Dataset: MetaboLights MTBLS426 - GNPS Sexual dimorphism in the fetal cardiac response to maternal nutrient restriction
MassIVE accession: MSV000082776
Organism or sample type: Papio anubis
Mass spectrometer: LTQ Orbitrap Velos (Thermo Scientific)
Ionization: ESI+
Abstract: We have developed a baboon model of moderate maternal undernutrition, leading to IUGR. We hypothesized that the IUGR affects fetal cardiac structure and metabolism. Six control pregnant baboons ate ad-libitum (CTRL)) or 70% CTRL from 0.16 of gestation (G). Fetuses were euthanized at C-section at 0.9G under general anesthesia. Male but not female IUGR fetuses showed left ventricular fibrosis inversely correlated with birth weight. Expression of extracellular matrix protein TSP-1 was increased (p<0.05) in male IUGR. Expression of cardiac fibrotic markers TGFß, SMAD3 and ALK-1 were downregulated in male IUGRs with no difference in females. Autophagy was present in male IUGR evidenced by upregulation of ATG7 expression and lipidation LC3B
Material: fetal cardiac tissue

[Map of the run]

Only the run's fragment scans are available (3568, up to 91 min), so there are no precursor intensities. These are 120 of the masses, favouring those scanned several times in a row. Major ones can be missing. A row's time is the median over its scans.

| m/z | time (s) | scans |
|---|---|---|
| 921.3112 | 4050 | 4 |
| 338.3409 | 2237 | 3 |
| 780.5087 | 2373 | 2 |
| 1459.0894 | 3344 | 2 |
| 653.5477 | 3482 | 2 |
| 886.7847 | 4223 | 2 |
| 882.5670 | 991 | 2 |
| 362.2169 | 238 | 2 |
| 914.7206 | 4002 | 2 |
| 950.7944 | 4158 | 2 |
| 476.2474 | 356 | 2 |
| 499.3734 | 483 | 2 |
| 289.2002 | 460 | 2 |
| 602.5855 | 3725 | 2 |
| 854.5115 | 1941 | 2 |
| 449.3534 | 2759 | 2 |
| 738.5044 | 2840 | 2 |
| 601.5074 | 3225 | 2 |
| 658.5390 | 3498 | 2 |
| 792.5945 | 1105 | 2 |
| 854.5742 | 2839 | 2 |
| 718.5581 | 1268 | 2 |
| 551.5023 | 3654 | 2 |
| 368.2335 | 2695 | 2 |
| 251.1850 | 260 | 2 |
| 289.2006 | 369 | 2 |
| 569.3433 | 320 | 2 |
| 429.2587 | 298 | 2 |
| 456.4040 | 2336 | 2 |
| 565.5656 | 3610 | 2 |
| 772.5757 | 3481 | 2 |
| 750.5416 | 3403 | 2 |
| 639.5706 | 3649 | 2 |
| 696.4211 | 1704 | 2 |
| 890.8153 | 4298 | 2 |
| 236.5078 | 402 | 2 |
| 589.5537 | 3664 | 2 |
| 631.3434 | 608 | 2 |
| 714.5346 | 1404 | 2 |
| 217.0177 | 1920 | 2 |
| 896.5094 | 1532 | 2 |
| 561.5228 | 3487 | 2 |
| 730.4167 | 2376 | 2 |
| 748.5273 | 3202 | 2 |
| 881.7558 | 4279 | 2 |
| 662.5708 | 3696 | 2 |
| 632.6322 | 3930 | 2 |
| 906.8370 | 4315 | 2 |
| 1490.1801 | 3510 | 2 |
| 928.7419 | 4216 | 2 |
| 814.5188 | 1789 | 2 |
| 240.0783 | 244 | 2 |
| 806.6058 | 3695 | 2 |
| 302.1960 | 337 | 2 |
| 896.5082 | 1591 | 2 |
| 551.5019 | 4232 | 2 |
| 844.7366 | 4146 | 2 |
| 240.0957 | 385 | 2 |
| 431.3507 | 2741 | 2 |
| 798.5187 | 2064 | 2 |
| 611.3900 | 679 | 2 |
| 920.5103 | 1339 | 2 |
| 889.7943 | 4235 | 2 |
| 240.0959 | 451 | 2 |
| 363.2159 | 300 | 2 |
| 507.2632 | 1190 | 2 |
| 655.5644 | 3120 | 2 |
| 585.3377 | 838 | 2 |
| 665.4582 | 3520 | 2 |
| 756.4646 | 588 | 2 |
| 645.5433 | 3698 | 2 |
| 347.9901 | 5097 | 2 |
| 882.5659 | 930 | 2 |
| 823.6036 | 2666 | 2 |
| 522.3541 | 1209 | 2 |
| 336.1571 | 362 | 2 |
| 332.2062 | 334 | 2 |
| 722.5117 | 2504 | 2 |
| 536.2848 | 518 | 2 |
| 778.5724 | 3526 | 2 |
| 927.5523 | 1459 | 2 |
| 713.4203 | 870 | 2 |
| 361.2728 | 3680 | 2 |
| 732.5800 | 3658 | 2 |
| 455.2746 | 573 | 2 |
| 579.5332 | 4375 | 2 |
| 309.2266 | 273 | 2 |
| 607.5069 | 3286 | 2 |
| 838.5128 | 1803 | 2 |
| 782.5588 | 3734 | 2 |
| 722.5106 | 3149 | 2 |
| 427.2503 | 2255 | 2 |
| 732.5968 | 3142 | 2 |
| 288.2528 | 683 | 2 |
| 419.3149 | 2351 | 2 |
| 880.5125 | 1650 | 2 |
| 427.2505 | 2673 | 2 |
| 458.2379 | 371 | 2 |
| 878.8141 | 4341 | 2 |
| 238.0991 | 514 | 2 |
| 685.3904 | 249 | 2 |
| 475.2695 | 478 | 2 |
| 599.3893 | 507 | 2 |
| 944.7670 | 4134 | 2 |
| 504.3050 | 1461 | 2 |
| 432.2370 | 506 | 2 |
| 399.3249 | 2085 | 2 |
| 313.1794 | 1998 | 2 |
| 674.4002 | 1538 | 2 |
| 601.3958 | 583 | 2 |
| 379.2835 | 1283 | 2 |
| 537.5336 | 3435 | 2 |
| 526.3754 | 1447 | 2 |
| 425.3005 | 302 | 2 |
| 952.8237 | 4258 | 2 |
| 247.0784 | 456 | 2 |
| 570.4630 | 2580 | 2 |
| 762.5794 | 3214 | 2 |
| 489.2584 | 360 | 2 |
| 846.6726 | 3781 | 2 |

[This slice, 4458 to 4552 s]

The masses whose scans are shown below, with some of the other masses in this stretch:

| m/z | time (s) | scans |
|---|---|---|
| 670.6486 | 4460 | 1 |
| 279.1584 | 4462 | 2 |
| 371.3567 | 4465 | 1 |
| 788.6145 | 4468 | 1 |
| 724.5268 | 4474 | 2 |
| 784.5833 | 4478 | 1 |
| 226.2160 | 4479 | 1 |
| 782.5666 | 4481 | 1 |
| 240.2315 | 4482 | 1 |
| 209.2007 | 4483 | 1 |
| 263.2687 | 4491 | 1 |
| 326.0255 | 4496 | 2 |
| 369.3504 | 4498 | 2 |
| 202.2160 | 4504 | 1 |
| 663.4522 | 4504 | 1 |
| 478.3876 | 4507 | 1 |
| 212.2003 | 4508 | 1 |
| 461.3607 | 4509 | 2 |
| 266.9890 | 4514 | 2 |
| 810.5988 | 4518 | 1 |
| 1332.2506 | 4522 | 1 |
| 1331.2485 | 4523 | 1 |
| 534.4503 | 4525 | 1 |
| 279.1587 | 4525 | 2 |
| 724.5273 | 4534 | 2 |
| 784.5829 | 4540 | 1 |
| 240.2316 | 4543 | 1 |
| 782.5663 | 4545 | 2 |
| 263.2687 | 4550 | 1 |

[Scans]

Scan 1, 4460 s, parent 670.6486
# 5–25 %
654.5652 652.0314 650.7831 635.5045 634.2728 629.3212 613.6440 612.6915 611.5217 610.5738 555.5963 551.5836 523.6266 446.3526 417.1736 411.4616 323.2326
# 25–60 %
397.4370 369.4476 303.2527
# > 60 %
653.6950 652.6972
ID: Tentative composition C45H84NO2+. This scan alone may not settle the call. Much of the strong signal is not assigned to this ion.

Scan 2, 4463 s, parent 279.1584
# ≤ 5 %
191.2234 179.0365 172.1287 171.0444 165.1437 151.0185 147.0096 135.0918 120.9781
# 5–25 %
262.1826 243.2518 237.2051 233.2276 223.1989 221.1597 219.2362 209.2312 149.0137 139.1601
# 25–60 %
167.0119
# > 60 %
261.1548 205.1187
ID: Tentative composition C16H23O4+. Much of the strong signal is not assigned to this ion.

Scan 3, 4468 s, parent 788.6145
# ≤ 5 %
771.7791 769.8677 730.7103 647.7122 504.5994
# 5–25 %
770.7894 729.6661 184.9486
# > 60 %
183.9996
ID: C44H87NO8P+; most likely C44H86NO8P as [M+H]+. No structure assigned.
Peaks:
- 184.9486 = C2H2O8P+
- 183.9996 = C3H7NO6P+

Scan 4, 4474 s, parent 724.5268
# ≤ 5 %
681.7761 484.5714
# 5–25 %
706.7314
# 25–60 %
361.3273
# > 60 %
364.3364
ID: The ion is C41H75NO7P+. This scan alone may not settle the call.

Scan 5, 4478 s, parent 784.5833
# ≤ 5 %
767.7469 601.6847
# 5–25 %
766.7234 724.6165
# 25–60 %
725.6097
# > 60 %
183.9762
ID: Tentative composition C44H83NO8P+. This scan alone may not settle the call.

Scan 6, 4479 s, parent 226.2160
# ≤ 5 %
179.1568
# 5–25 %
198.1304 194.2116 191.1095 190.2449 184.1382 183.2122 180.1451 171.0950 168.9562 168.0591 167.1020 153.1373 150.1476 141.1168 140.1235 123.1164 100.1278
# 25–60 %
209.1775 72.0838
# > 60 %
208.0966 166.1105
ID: Tentative composition C14H28NO+. Much of the strong signal is not assigned to this ion.

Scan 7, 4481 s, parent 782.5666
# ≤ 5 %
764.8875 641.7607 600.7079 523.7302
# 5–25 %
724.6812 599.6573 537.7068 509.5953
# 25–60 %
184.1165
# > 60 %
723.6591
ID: Tentative composition C44H81NO8P+. Much of the strong signal is not assigned to this ion.

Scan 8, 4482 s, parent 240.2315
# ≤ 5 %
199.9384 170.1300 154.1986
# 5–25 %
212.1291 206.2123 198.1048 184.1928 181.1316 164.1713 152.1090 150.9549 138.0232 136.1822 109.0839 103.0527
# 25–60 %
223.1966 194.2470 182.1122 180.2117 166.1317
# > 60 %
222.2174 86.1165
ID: Tentative composition C15H30NO+. Much of the strong signal is not assigned to this ion.

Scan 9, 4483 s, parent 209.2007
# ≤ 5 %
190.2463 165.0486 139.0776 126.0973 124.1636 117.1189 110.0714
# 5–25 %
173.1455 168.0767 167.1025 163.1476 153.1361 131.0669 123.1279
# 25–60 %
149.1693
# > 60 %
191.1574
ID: The ion is C13H25N2+. This scan alone may not settle the call. Much of the strong signal is not assigned to this ion.

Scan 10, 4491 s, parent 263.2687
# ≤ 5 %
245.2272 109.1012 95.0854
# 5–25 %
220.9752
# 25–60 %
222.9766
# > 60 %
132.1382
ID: Tentative composition C14H35N2O2+.
Peaks:
- 132.1382 = C7H18NO+ (loss of C7H17NO)

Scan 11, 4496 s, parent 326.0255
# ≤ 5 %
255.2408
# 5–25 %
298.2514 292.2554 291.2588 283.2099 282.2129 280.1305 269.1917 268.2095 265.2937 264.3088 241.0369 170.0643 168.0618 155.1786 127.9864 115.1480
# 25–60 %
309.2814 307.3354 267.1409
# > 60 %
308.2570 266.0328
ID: Fragments with one fitting formula: 115.1480 C8H19+. Formula: undetermined. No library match.

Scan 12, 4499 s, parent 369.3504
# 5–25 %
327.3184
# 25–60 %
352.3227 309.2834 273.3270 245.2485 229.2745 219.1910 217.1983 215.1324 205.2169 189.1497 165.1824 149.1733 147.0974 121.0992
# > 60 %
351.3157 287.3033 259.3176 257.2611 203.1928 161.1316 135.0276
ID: The ion is C27H45+. This scan alone may not settle the call. Much of the strong signal is not assigned to this ion.

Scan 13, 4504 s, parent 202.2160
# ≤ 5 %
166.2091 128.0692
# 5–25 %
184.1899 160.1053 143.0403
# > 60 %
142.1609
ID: The ion is C12H28NO+. Much of the strong signal is not assigned to this ion.

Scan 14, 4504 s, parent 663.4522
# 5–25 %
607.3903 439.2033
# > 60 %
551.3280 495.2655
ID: [M+H]+ of C42H63O4P, probably Tris(2,4-di-tert-butylphenyl)phosphate, CC(C)(C)c1ccc(OP(=O)(Oc2ccc(C(C)(C)C)cc2C(C)(C)C)Oc2ccc(C(C)(C)C)cc2C(C)(C)C)c(C(C)(C)C)c1. Likely class: Organic phosphoric acids and derivatives.
Peaks:
- 607.3903 = C38H56O4P+ (loss of C4H8)
- 551.3280 = C34H48O4P+ (loss of C8H16)
- 495.2655 = C30H40O4P+ (loss of C12H24)
- 439.2033 = C26H32O4P+
Structure candidates for C42H63O4P [M+H]+, most likely first:
- Tris(2,4-di-tert-butylphenyl)phosphate, CC(C)(C)c1ccc(OP(=O)(Oc2ccc(C(C)(C)C)cc2C(C)(C)C)Oc2ccc(C(C)(C)C)cc2C(C)(C)C)c(C(C)(C)C)c1 80%
- tris(3,5-ditert-butylphenyl) phosphate, CC(C)(C)c1cc(OP(=O)(Oc2cc(C(C)(C)C)cc(C(C)(C)C)c2)Oc2cc(C(C)(C)C)cc(C(C)(C)C)c2)cc(C(C)(C)C)c1 4%
- something else 16%

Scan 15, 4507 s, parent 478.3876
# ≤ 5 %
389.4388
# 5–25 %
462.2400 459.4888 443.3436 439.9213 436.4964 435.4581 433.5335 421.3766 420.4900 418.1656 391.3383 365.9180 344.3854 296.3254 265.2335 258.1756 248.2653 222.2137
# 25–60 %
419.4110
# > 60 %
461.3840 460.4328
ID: Tentative composition C29H52NO4+. Much of the strong signal is not assigned to this ion.

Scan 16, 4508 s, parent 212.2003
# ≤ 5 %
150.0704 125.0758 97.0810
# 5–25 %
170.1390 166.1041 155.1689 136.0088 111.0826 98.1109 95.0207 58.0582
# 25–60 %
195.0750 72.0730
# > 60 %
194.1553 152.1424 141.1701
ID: C13H26NO+; most likely C13H25NO as [M+H]+. No structure assigned. Much of the strong signal is not assigned to this ion.

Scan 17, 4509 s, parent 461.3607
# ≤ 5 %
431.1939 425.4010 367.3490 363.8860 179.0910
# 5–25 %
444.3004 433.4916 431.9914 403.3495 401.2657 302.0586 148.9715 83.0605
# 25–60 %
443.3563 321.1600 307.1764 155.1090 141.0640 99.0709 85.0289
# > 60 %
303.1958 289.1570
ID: Tentative composition C29H49O4+. Much of the strong signal is not assigned to this ion.

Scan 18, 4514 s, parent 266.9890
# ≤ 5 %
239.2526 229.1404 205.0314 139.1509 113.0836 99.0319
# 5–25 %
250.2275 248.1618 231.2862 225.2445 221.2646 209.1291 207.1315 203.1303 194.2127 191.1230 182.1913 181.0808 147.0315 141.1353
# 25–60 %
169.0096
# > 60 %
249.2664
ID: Reads as inorganic or metal-containing ion. This scan alone may not settle the call.

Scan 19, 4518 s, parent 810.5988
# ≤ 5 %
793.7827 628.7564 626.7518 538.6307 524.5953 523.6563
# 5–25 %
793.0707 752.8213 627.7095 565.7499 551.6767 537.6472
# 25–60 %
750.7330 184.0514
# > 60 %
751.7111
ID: Tentative composition C46H85NO8P+. Much of the strong signal is not assigned to this ion.

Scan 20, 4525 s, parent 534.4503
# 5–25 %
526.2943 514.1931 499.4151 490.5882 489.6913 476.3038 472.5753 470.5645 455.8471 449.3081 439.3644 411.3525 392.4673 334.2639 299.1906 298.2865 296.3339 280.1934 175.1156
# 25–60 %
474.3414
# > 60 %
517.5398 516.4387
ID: Tentative composition C33H60NO4+. Much of the strong signal is not assigned to this ion.

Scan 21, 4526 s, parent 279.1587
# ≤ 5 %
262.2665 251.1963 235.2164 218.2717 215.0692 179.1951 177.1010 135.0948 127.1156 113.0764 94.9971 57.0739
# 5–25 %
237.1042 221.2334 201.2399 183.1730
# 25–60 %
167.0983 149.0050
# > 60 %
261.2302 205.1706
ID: The ion is C16H23O4+. This scan alone may not settle the call. Much of the strong signal is not assigned to this ion.

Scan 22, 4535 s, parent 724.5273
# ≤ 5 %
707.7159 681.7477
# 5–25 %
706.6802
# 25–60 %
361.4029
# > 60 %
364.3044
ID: The ion is C41H75NO7P+. This scan alone may not settle the call.

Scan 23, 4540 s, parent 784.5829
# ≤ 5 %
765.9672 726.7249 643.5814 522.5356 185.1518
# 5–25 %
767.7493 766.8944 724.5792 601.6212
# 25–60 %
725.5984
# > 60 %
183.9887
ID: Tentative composition C44H83NO8P+.

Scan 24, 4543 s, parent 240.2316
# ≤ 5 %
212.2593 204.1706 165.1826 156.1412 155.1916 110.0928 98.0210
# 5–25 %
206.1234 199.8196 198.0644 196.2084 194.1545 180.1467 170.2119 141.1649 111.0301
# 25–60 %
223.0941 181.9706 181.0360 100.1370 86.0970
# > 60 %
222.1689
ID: Tentative composition C15H30NO+. Much of the strong signal is not assigned to this ion.

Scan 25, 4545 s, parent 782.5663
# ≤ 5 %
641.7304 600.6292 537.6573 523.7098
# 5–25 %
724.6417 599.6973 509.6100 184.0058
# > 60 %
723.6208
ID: Tentative composition C44H81NO8P+. Much of the strong signal is not assigned to this ion.

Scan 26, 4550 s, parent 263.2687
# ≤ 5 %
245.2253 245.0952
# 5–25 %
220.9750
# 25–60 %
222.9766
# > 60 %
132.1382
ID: Tentative composition C14H35N2O2+.
Peaks:
- 132.1382 = C7H18NO+ (loss of C7H17NO)

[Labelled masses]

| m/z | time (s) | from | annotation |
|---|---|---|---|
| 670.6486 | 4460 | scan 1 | tentatively C45H84NO2+ (the spectrum may be mixed) |
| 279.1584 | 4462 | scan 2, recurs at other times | tentatively C16H23O4+ (the spectrum may be mixed) (perhaps background, or a peak's tail) |
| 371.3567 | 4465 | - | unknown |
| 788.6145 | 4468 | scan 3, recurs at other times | probably C44H86NO8P [M+H]+ (perhaps background, or a peak's tail) |
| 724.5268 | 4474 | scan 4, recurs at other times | probably C41H75NO7P+ (perhaps background, or a peak's tail) |
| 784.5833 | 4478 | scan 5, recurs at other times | tentatively C44H83NO8P+ (perhaps background, or a peak's tail) |
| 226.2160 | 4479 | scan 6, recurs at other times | tentatively C14H28NO+ (the spectrum may be mixed) (perhaps background, or a peak's tail) |
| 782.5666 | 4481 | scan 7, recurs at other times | tentatively C44H81NO8P+ (the spectrum may be mixed) (perhaps background, or a peak's tail) |
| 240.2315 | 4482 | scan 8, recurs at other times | tentatively C15H30NO+ (the spectrum may be mixed) (perhaps background, or a peak's tail) |
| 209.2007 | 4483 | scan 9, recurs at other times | probably C13H25N2+ (the spectrum may be mixed) (perhaps background, or a peak's tail) |
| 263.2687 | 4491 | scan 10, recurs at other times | tentatively C14H35N2O2+ (perhaps background, or a peak's tail) |
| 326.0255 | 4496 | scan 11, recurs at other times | unknown (perhaps background, or a peak's tail) |
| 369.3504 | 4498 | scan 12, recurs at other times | probably C27H45+ (the spectrum may be mixed) (perhaps background, or a peak's tail) |
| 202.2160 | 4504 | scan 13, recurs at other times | probably C12H28NO+ (the spectrum may be mixed) (perhaps background, or a peak's tail) |
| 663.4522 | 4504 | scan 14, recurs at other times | likely Tris(2,4-di-tert-butylphenyl)phosphate, C42H63O4P [M+H]+, usually a lab contaminant (perhaps background, or a peak's tail) |
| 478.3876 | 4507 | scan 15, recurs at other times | tentatively C29H52NO4+ (the spectrum may be mixed) (perhaps background, or a peak's tail) |
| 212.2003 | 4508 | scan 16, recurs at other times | probably C13H25NO [M+H]+ (the spectrum may be mixed) (perhaps background, or a peak's tail) |
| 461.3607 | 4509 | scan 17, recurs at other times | tentatively C29H49O4+ (the spectrum may be mixed) (perhaps background, or a peak's tail) |
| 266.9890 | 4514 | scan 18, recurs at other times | probably an inorganic or metal-containing ion (perhaps background, or a peak's tail) |
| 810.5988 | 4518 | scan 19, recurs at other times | tentatively C46H85NO8P+ (the spectrum may be mixed) (perhaps background, or a peak's tail) |
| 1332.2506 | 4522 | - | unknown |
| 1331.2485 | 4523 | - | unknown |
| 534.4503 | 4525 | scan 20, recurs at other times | tentatively C33H60NO4+ (the spectrum may be mixed) (perhaps background, or a peak's tail) |
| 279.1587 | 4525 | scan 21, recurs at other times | probably C16H23O4+ (the spectrum may be mixed) (perhaps background, or a peak's tail) |
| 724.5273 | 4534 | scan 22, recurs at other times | probably C41H75NO7P+ (perhaps background, or a peak's tail) |
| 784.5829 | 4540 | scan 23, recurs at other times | tentatively C44H83NO8P+ (perhaps background, or a peak's tail) |
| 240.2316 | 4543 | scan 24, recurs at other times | tentatively C15H30NO+ (the spectrum may be mixed) (perhaps background, or a peak's tail) |
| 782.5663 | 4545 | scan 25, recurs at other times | tentatively C44H81NO8P+ (the spectrum may be mixed) (perhaps background, or a peak's tail) |
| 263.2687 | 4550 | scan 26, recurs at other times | tentatively C14H35N2O2+ (perhaps background, or a peak's tail) |